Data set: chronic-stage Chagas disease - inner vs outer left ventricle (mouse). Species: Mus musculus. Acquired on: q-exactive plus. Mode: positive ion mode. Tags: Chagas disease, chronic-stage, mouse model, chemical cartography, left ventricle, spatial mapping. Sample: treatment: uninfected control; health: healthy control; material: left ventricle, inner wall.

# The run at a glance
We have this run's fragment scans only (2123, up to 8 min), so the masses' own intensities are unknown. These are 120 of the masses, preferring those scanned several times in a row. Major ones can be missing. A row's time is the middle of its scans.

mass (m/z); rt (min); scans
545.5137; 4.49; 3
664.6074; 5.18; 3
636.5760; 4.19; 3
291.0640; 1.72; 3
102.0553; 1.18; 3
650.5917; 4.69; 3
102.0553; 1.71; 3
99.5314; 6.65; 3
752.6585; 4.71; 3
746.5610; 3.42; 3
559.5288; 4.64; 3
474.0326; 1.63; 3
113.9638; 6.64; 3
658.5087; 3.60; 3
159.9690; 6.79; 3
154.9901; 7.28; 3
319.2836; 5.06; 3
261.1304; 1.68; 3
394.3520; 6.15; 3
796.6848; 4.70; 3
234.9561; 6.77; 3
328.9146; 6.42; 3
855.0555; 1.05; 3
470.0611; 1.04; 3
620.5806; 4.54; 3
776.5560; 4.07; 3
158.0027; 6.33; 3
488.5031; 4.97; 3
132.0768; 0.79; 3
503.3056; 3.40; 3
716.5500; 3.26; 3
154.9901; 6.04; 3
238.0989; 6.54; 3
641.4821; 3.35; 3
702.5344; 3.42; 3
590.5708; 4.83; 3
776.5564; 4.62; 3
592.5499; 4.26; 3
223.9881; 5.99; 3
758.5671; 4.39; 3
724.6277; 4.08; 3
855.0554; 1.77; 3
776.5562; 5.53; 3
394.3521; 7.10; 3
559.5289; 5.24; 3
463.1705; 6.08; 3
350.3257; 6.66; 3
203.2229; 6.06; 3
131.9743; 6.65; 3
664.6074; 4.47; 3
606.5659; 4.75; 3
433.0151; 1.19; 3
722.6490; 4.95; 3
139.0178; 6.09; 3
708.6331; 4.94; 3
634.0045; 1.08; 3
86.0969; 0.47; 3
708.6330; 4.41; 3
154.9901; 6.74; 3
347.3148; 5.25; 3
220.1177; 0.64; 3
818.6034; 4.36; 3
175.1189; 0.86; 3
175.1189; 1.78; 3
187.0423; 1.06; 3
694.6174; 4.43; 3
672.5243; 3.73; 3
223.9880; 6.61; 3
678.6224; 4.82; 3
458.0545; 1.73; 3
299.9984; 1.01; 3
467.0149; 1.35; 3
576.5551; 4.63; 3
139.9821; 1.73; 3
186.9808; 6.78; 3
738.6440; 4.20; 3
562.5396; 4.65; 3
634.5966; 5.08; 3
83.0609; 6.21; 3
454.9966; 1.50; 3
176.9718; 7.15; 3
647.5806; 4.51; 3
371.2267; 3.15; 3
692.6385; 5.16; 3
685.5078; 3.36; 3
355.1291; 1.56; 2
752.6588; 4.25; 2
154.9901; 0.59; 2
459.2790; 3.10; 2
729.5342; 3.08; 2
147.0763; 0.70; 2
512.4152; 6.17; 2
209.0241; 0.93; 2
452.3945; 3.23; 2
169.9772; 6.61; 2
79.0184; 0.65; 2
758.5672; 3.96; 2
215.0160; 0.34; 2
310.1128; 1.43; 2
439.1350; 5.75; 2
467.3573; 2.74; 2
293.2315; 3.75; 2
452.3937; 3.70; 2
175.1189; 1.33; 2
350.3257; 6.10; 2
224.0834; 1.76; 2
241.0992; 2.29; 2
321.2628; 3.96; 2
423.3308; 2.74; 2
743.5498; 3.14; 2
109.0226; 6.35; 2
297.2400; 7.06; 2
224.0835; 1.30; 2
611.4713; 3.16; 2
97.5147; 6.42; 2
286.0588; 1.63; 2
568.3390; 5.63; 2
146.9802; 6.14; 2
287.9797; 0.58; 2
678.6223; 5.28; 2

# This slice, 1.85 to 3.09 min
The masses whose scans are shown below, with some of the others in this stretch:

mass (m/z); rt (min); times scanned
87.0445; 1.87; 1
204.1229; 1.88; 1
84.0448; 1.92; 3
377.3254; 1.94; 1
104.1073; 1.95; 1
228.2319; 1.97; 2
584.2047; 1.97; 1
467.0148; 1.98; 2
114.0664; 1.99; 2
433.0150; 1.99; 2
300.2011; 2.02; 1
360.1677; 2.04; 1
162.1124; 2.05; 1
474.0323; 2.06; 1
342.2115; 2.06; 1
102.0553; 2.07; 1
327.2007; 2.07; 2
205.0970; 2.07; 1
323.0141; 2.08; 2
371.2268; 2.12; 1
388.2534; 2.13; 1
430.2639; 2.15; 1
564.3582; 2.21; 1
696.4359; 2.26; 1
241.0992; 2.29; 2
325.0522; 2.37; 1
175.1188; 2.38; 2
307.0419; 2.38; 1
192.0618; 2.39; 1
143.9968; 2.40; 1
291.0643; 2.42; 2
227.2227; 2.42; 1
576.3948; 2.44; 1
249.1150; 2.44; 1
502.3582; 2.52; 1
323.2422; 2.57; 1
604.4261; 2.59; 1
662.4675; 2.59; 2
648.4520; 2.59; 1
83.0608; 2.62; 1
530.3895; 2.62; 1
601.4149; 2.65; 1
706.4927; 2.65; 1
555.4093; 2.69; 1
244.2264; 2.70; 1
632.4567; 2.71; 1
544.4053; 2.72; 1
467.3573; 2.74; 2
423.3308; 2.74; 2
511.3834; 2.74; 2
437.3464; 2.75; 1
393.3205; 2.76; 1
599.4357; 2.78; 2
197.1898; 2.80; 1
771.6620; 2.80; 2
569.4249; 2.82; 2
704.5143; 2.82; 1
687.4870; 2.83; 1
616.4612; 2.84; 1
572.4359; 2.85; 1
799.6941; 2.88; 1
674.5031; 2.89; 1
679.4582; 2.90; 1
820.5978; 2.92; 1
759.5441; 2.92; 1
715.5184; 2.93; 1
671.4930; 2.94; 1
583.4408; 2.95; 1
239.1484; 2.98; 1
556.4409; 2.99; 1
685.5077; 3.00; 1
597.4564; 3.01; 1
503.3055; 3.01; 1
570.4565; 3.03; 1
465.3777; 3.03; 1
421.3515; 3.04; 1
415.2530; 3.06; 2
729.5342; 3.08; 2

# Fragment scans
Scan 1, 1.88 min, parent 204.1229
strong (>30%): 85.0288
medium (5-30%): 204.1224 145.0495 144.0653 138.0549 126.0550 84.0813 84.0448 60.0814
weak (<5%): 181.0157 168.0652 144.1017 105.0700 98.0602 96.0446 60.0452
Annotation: [M]+ of C9H18NO4; a weak lead is Acetylcarnitine, CC(=O)OC(CC(=O)O)C[N+](C)(C)C or something close to it. Likely class: Fatty Acyls.

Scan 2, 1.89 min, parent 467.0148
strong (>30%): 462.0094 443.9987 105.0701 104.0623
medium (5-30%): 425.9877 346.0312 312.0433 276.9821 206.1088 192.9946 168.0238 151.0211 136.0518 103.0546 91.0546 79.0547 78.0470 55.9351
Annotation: Reads as iron adduct ion (FeC17H17NO11+).

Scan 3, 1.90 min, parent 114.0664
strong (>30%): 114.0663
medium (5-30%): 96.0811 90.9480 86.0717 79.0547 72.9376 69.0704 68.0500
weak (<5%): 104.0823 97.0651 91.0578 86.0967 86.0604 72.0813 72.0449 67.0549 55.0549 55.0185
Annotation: Assigned product ions: 86.0717 C3H8N3+, 72.0449 C3H6NO+, 55.0185 C3H3O+. Composition C4H8N3O+; not identified further.

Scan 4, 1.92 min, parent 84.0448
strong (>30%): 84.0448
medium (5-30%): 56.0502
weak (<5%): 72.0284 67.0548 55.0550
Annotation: Likely formula C4H5NO ([M+H]+, ion C4H6NO+).

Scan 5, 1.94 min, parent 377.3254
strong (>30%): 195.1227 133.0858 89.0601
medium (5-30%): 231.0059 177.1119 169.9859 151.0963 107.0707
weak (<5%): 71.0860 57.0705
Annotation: [M+H]+ of C21H44O5; a weak lead is 2-[2-[2-(2-tridecoxyethoxy)ethoxy]ethoxy]ethanol, CCCCCCCCCCCCCOCCOCCOCCOCCO or something close to it. Likely class: Organooxygen compounds.
Structure candidates for C21H44O5 [M+H]+, most likely first:
- 2-[2-[2-(2-tridecoxyethoxy)ethoxy]ethoxy]ethanol, CCCCCCCCCCCCCOCCOCCOCCOCCO, p=36%
- none of these, p=64%

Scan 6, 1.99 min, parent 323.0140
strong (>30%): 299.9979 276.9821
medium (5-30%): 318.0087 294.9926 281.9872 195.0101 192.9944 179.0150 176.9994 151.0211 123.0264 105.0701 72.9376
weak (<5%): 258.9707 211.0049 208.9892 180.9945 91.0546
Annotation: Reads as iron adduct ion (FeC12H15N2O3S+).

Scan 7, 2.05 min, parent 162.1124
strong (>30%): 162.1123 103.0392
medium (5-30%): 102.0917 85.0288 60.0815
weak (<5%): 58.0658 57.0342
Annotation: Composition C7H16NO3+; not identified further.

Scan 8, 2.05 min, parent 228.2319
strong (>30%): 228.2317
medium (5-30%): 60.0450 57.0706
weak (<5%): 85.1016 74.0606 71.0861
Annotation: Likely formula C14H29NO ([M+H]+, ion C14H30NO+).
Structure candidates for C14H29NO [M+H]+, most likely first:
- N-dodecylacetamide, CCCCCCCCCCCCNC(C)=O, p=32%
- none of these, p=68%

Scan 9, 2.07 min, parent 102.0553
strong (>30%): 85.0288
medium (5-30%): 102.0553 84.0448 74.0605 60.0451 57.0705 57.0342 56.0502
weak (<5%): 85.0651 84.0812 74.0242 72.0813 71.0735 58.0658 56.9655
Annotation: Composition C4H8NO2+; not identified further.

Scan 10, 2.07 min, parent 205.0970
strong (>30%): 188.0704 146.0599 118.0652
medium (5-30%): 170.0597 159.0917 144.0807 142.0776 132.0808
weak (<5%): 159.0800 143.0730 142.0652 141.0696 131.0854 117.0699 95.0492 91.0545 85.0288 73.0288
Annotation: Putatively Tryptophan (C11H12N2O2, [M+H]+): NC(Cc1c[nH]c2ccccc12)C(=O)O. Class: Organoheterocyclic compounds > Indoles and derivatives.

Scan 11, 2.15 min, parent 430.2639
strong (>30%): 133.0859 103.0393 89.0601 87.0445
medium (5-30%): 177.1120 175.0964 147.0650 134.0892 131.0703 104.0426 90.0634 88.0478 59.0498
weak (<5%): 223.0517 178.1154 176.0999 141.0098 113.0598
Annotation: Formula candidates: C18H40NO10+ 0.47. Small ions: 103.0393 C4H7O3+, 89.0601 C4H9O2+, 87.0445 C4H7O2+, 59.0498 C3H7O+. Often a marker: 89.0601 (polyethylene glycol unit); isomers are possible.

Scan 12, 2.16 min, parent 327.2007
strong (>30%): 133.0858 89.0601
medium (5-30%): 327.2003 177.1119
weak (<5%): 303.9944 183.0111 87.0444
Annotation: Composition C14H31O8+; not identified further. Likely class: Organooxygen compounds. Possibly formed in the source.

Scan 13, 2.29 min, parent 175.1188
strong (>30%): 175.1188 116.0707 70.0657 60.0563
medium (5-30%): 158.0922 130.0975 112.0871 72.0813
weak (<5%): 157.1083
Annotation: Arginine, C6H14N4O2, [M+H]+, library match (level 2). SMILES N=C(N)NCCCC(N)C(=O)O. Class: Organic acids and derivatives / Carboxylic acids and derivatives.

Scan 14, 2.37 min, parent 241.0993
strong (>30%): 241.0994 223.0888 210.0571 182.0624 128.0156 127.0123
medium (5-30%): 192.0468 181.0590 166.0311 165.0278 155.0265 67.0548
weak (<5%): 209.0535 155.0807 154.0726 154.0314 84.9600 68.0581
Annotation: Reads as iron adduct ion (FeC10H21N2O+).

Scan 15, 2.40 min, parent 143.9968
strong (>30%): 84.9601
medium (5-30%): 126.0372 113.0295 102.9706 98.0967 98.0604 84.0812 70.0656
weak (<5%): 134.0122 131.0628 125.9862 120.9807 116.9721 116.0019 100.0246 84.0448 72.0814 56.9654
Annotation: Not annotated.

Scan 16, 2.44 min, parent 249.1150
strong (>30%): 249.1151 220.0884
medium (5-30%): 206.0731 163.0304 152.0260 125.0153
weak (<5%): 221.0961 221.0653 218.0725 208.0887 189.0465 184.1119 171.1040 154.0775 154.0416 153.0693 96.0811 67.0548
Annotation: Tentative composition C14H18ClN2+.
Structure candidates for C14H17ClN2 [M+H]+, most likely first:
- Cc1c2n(c3ccc(Cl)cc13)CN(C)C(C)C2, p=7%
- Cc1c(Cl)ccc2c3c(n(C)c12)CNC(C)C3, p=5%
- none of these, p=88%

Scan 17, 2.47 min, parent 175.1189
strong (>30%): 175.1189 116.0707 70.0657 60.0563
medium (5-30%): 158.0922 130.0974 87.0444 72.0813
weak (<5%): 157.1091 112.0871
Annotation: The precursor loses H3N (ammonia) to 158.0922. [M+H]+, C6H14N4O2, N=C(N)NCCCC(N)C(=O)O, Arginine [level 2]. Class: Organic acids and derivatives / Carboxylic acids and derivatives.

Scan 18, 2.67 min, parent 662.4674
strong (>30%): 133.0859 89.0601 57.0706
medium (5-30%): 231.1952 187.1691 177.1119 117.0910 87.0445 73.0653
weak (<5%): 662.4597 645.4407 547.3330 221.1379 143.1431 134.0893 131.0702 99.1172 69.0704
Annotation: Fragment formulas: 89.0601 C4H9O2+, 87.0445 C4H7O2+, 57.0706 C4H9+. [M+NH4]+ of C31H64O13; best candidate, uncertain: CCCCCCCOCCOCCOCCOCCOCCOCCOCCOCCOCCOCCOCCOCCO. Likely class: Organooxygen compounds.
Structure candidates for C31H64O13 [M+NH4]+, most likely first:
- CCCCCCCOCCOCCOCCOCCOCCOCCOCCOCCOCCOCCOCCOCCO, p=64%
- none of these, p=36%

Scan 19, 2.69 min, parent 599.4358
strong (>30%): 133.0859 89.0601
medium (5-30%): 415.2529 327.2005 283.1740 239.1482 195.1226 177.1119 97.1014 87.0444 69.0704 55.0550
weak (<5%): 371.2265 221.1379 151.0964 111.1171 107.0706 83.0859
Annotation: Likely formula C30H62O11 ([M+H]+, ion C30H63O11+).
Structure candidates for C30H62O11 [M+H]+, most likely first:
- CCCCCCCCCCC(O)COCCOCCOCCOCCOCCOCCOCCOCCOCCO, p=17%
- OCCCCCCCCCCCCOCCOCCOCCOCCOCCOCCOCCOCCOCCO (in silico), p=12%
- none of these, p=71%

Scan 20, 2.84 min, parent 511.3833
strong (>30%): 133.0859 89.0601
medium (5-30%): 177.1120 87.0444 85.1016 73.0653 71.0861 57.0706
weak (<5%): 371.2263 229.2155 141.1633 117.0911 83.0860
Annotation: [M+H]+ of C26H54O9; a weak lead is CCCCCCCCCCOCCOCCOCCOCCOCCOCCOCCOCCO or something close to it. Likely class: Organooxygen compounds.

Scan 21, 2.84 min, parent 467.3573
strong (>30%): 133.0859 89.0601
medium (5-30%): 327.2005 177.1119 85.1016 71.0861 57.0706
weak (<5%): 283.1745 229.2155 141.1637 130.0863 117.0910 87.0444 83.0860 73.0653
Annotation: [M+H]+ of C24H50O8; a weak lead is CCCCCCCCCCOCCOCCOCCOCCOCCOCCOCCO or something close to it. Likely class: Organooxygen compounds.

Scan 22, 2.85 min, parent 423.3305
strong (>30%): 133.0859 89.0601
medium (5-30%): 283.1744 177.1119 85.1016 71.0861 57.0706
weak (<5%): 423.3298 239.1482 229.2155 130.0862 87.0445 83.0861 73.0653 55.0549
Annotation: [M+H]+ of C22H46O7; a weak lead is CCCCCCCCCCOCCOCCOCCOCCOCCOCCO or something close to it. Likely class: Organooxygen compounds.

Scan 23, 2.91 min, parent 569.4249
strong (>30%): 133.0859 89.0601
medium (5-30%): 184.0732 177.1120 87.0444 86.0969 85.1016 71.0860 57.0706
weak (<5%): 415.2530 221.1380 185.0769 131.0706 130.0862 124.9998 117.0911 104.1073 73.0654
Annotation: Assigned product ions: 89.0601 C4H9O2+, 71.0860 C5H11+, 57.0706 C4H9+. [M+H]+ of C29H60O10; a weak lead is CCCCCCCCCCCOCCOCCOCCOCCOCCOCCOCCOCCOCCO or something close to it. Likely class: Organooxygen compounds.

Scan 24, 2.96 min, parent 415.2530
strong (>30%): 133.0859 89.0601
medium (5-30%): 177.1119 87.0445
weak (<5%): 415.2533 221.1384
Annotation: Fragment formulas: 89.0601 C4H9O2+, 87.0445 C4H7O2+. [M+H]+ of C18H38O10. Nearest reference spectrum Nonaethylene glycol, OCCOCCOCCOCCOCCOCCOCCOCCOCCO; the fit is partial, so an isomer is as likely. Belongs to Organooxygen compounds.

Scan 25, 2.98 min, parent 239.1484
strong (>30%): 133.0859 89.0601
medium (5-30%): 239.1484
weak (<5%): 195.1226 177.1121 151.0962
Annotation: Composition C10H23O6+; not identified further. Likely class: Organooxygen compounds.

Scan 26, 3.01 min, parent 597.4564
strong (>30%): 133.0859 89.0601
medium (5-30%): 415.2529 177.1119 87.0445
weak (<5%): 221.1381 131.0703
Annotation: Peaks explained: 415.2529 C18H39O10+, 89.0601 C4H9O2+, 87.0445 C4H7O2+. Likely formula C31H64O10 ([M+H]+, ion C31H65O10+).
Structure candidates for C31H64O10 [M+H]+, most likely first:
- CCCCCCCCCCCCCOCCOCCOCCOCCOCCOCCOCCOCCOCCO, p=15%
- none of these, p=85%

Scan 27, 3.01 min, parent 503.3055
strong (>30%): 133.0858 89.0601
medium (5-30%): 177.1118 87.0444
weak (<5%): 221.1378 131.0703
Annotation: [M+H]+ of undecaethylene glycol (C22H46O12); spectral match. O(CCOCCOCCO)CCOCCOCCOCCOCCOCCOCCOCCO. Belongs to Organic oxygen compounds / Organooxygen compounds.

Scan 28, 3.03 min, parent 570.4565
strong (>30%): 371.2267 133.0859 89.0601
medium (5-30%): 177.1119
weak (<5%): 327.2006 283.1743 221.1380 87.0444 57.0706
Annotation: Fragments: 371.2267 C16H35O9+, 221.1380 C10H21O5+, 89.0601 C4H9O2+, 87.0444 C4H7O2+. Likely formula C29H60O9 ([M+NH4]+, ion C29H64NO9+). Likely class: Organooxygen compounds.
Structure candidates for C29H60O9 [M+NH4]+, most likely first:
- CCCCCCCCCCCC(C)OCCOCCOCCOCCOCCOCCOCCOCCO, p=26%
- CCCCCCCCCCCCCOCCOCCOCCOCCOCCOCCOCCOCCO, p=14%
- CCCCCCCCCCC(CC)OCCOCCOCCOCCOCCOCCOCCOCCO (in silico), p=4%
- CCCCCCC(CCCCCC)OCCOCCOCCOCCOCCOCCOCCOCCO (in silico), p=3%
- none of these, p=53%

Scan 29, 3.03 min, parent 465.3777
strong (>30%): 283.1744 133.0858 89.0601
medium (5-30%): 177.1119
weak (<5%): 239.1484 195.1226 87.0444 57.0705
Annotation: Peaks explained: 283.1744 C12H27O7+, 195.1226 C8H19O5+. Likely formula C25H52O7 ([M+H]+, ion C25H53O7+). Likely class: Organooxygen compounds.
Structure candidates for C25H52O7 [M+H]+, most likely first:
- CCCCCCCCCCCCCOCCOCCOCCOCCOCCOCCO, p=18%
- CCCCCCCCCCCC(C)OCCOCCOCCOCCOCCOCCO (in silico), p=9%
- none of these, p=73%

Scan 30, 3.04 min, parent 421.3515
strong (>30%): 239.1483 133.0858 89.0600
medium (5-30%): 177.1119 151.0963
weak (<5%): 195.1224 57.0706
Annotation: Likely formula C23H48O6 ([M+H]+, ion C23H49O6+). Likely class: Organooxygen compounds.
Structure candidates for C23H48O6 [M+H]+, most likely first:
- 2-[2-[2-[2-(2-tridecoxyethoxy)ethoxy]ethoxy]ethoxy]ethanol, CCCCCCCCCCCCCOCCOCCOCCOCCOCCO, p=16%
- CCCCCCCCCCCC(C)OCCOCCOCCOCCOCCO (in silico), p=8%
- none of these, p=76%

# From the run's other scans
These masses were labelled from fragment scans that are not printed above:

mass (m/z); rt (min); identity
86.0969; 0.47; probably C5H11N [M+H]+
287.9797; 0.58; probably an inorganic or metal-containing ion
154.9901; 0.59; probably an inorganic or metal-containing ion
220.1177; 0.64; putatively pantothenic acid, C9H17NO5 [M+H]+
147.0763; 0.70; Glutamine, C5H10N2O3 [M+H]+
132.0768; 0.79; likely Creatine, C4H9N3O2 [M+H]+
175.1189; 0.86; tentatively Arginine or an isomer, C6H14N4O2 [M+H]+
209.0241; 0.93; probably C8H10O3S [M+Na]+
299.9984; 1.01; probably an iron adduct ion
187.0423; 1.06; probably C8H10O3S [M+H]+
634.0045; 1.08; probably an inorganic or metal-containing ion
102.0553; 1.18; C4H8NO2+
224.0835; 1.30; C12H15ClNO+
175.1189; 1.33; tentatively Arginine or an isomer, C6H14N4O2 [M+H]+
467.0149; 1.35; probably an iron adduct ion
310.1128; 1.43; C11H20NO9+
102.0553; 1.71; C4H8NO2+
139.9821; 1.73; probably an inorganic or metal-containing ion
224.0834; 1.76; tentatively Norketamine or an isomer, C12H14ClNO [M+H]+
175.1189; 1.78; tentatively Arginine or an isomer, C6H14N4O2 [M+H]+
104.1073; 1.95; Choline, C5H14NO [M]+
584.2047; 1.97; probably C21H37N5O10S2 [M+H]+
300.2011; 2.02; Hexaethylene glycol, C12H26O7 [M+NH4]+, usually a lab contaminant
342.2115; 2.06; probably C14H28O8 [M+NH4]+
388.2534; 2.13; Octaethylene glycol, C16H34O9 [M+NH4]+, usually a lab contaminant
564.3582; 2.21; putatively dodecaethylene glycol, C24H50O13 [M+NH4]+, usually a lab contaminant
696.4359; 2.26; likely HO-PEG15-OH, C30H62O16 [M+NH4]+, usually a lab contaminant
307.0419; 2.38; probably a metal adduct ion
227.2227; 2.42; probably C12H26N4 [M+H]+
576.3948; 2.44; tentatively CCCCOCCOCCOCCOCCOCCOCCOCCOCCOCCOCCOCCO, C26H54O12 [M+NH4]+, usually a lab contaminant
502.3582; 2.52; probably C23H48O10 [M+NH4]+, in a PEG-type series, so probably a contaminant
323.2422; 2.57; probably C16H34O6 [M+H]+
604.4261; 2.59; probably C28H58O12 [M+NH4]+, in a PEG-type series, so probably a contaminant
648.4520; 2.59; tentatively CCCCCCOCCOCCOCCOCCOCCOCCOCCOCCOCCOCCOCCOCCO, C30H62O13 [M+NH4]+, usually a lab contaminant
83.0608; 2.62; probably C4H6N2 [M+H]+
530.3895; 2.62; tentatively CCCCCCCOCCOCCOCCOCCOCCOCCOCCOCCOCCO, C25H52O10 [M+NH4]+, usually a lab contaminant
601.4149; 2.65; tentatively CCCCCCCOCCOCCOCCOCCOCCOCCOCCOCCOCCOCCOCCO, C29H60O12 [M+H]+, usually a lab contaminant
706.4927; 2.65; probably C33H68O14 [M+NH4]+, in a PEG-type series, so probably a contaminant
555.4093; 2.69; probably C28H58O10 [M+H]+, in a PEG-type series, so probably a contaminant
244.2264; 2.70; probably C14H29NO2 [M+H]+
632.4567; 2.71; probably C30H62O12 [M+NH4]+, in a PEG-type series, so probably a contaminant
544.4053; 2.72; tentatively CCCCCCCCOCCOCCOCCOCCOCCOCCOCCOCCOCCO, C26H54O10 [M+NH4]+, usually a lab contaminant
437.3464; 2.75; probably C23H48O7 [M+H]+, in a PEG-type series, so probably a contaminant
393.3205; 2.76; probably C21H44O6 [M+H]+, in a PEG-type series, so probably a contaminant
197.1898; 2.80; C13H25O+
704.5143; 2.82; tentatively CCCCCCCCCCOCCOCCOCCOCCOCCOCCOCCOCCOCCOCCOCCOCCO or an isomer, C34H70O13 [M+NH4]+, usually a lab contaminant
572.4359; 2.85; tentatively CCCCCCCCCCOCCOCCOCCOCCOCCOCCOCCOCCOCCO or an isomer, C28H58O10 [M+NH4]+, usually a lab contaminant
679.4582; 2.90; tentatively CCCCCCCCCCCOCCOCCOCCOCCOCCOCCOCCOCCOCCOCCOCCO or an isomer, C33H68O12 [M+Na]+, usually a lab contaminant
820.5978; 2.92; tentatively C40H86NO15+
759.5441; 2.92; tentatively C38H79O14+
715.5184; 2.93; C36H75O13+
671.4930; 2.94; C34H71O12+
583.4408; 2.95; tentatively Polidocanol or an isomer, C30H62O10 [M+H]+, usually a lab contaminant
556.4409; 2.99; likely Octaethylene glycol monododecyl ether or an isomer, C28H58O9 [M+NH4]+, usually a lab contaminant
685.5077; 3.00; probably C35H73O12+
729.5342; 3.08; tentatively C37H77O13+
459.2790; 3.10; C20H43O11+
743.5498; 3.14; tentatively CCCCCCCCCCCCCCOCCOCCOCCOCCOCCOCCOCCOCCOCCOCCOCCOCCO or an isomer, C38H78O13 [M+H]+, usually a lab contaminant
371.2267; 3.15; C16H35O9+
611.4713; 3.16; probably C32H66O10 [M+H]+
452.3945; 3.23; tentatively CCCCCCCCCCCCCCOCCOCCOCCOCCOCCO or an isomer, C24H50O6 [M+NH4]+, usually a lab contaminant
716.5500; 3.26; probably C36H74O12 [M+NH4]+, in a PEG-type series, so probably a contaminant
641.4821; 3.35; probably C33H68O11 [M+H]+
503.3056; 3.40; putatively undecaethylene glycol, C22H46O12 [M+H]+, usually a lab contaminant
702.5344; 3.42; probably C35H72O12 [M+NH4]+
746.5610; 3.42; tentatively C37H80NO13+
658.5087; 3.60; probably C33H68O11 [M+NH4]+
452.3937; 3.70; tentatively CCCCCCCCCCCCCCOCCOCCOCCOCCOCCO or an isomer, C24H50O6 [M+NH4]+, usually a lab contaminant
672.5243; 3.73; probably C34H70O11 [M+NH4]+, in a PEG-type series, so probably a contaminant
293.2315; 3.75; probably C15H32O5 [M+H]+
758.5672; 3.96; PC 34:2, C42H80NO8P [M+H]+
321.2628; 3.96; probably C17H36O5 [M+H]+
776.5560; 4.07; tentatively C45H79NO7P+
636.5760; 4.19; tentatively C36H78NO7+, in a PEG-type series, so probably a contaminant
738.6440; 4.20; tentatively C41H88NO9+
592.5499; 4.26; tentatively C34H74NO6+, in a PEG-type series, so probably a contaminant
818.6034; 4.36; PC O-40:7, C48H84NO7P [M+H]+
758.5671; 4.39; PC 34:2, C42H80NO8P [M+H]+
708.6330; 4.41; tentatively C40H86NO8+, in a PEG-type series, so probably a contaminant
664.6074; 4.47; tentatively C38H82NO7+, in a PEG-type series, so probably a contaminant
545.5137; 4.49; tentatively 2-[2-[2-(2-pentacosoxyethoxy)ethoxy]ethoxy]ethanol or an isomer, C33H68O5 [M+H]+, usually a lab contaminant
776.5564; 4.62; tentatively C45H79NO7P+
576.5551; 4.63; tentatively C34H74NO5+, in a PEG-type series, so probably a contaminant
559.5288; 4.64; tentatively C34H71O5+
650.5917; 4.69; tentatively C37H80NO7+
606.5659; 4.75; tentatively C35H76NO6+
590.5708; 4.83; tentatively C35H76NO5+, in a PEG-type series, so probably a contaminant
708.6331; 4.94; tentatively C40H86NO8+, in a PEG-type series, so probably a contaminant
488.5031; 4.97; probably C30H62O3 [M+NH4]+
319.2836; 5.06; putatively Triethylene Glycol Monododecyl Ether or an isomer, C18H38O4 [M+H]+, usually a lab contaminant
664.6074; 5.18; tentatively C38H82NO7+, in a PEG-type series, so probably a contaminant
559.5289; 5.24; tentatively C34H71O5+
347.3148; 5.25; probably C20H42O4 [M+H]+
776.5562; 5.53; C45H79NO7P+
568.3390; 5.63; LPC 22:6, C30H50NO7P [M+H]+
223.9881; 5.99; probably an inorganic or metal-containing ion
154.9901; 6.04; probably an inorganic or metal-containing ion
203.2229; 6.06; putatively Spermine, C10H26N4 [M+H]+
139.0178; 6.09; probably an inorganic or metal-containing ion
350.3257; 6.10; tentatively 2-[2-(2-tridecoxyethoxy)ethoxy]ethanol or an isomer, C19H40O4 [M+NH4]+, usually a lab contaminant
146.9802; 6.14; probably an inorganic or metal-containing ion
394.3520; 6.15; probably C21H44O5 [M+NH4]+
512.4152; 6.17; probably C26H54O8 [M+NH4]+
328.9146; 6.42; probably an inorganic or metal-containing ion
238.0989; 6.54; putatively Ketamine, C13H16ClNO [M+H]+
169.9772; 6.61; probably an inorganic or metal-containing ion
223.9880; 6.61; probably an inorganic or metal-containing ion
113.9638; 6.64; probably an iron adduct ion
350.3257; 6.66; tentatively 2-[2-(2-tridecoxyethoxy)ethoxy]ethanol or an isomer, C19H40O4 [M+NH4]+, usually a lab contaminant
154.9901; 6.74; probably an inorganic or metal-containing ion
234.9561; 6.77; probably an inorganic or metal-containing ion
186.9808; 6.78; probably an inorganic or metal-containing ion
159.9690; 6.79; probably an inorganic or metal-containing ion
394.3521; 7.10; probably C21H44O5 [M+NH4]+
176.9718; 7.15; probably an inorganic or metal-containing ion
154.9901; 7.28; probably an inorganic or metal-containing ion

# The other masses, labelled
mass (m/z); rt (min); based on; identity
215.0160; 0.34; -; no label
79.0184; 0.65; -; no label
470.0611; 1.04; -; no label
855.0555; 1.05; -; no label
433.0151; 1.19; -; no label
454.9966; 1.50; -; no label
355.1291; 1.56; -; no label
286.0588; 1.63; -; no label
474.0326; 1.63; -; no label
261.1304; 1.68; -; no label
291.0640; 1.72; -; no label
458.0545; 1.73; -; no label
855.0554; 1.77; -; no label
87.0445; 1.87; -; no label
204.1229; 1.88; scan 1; tentatively Acetylcarnitine or an isomer, C9H18NO4 [M]+
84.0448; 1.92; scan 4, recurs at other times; probably C4H5NO [M+H]+ (perhaps background, or a peak's tail)
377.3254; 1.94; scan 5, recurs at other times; tentatively 2-[2-[2-(2-tridecoxyethoxy)ethoxy]ethoxy]ethanol or an isomer, C21H44O5 [M+H]+, usually a lab contaminant (perhaps background, or a peak's tail)
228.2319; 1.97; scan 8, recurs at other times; probably C14H29NO [M+H]+ (perhaps background, or a peak's tail)
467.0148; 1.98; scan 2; probably an iron adduct ion
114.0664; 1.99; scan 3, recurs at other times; probably C4H8N3O+ (perhaps background, or a peak's tail)
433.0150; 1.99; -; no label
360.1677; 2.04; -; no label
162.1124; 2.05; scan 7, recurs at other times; C7H16NO3+ (perhaps background, or a peak's tail)
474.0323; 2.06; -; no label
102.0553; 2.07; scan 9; C4H8NO2+
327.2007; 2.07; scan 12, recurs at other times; C14H31O8+ (perhaps background, or a peak's tail)
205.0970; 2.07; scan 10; putatively Tryptophan, C11H12N2O2 [M+H]+
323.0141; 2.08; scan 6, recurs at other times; probably an iron adduct ion (perhaps background, or a peak's tail)
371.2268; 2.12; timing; probably [M+H]+ of the molecule that gives 388.2534 (Octaethylene glycol), usually a lab contaminant
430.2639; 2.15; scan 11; no label
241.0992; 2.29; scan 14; probably an iron adduct ion
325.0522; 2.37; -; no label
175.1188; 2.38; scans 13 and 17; putatively Arginine, C6H14N4O2 [M+H]+
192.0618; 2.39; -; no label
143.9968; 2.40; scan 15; no label
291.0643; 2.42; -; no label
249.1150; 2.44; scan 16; tentatively C14H18ClN2+
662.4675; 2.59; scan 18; tentatively CCCCCCCOCCOCCOCCOCCOCCOCCOCCOCCOCCOCCOCCOCCO, C31H64O13 [M+NH4]+, usually a lab contaminant
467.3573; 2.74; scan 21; tentatively CCCCCCCCCCOCCOCCOCCOCCOCCOCCOCCO or an isomer, C24H50O8 [M+H]+, usually a lab contaminant
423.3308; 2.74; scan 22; tentatively CCCCCCCCCCOCCOCCOCCOCCOCCOCCO or an isomer, C22H46O7 [M+H]+, usually a lab contaminant
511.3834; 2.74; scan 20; tentatively CCCCCCCCCCOCCOCCOCCOCCOCCOCCOCCOCCO or an isomer, C26H54O9 [M+H]+, usually a lab contaminant
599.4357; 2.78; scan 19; probably C30H62O11 [M+H]+, in a PEG-type series, so probably a contaminant
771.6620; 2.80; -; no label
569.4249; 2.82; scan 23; tentatively CCCCCCCCCCCOCCOCCOCCOCCOCCOCCOCCOCCOCCO or an isomer, C29H60O10 [M+H]+, usually a lab contaminant
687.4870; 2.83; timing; probably [M+H]+ of the molecule that gives 704.5143 (C34H70O13), usually a lab contaminant
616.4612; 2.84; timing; probably [M+NH4]+ of the molecule that gives 599.4357 (C30H62O11), in a PEG-type series, so probably a contaminant
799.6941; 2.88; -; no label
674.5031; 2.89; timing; probably [M+NH4]+ of the molecule that gives 679.4582 (C33H68O12), usually a lab contaminant
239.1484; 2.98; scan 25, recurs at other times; C10H23O6+ (perhaps background, or a peak's tail)
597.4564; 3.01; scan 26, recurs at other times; probably C31H64O10 [M+H]+ (perhaps background, or a peak's tail)
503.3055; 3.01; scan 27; putatively undecaethylene glycol, C22H46O12 [M+H]+, usually a lab contaminant
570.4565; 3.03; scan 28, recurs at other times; probably C29H60O9 [M+NH4]+ (perhaps background, or a peak's tail)
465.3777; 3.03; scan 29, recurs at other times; probably C25H52O7 [M+H]+ (perhaps background, or a peak's tail)
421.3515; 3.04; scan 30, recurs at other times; probably C23H48O6 [M+H]+ (perhaps background, or a peak's tail)
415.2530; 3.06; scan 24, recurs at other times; tentatively Nonaethylene glycol or an isomer, C18H38O10 [M+H]+, usually a lab contaminant (perhaps background, or a peak's tail)
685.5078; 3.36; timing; probably [M+H]+ of the molecule that gives 702.5344 (C35H72O12)
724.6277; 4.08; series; probably a PEG-type polymer or detergent, one of a series 44.026 Da apart in neutral mass
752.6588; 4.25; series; probably a PEG-type polymer or detergent, one of a series 44.026 Da apart in neutral mass
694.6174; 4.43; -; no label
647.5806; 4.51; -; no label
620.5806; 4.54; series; probably a PEG-type polymer or detergent, one of a series 44.026 Da apart in neutral mass
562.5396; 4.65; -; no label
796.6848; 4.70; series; probably a PEG-type polymer or detergent, one of a series 44.026 Da apart in neutral mass
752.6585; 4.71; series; probably a PEG-type polymer or detergent, one of a series 44.026 Da apart in neutral mass
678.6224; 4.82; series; probably a PEG-type polymer or detergent, one of a series 44.026 Da apart in neutral mass
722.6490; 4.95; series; probably a PEG-type polymer or detergent, one of a series 44.026 Da apart in neutral mass
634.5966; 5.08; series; probably a PEG-type polymer or detergent, one of a series 44.026 Da apart in neutral mass
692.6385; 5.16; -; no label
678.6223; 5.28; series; probably a PEG-type polymer or detergent, one of a series 44.026 Da apart in neutral mass
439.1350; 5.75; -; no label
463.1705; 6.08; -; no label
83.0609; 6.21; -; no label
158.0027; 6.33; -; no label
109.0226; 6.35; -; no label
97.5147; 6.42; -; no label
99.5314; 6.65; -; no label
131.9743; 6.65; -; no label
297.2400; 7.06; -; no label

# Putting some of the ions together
- At 2.13 min, 2 masses probably come from one molecule, Octaethylene glycol (C16H34O9), usually a lab contaminant: 388.2534 [M+NH4]+ and 371.2268 [M+H]+.
- At 2.78 min, 2 masses probably come from one molecule, C30H62O11, in a PEG-type series, so probably a contaminant: 599.4357 [M+H]+ and 616.4612 [M+NH4]+.
- At 2.82 min, 2 masses probably come from one molecule, tentatively CCCCCCCCCCOCCOCCOCCOCCOCCOCCOCCOCCOCCOCCOCCOCCO or an isomer (C34H70O13), usually a lab contaminant: 704.5143 [M+NH4]+ and 687.4870 [M+H]+.
- At 2.90 min, 2 masses probably come from one molecule, tentatively CCCCCCCCCCCOCCOCCOCCOCCOCCOCCOCCOCCOCCOCCOCCO or an isomer (C33H68O12), usually a lab contaminant: 679.4582 [M+Na]+ and 674.5031 [M+NH4]+.
- At 3.42 min, 2 masses probably come from one molecule, C35H72O12: 702.5344 [M+NH4]+ and 685.5078 [M+H]+.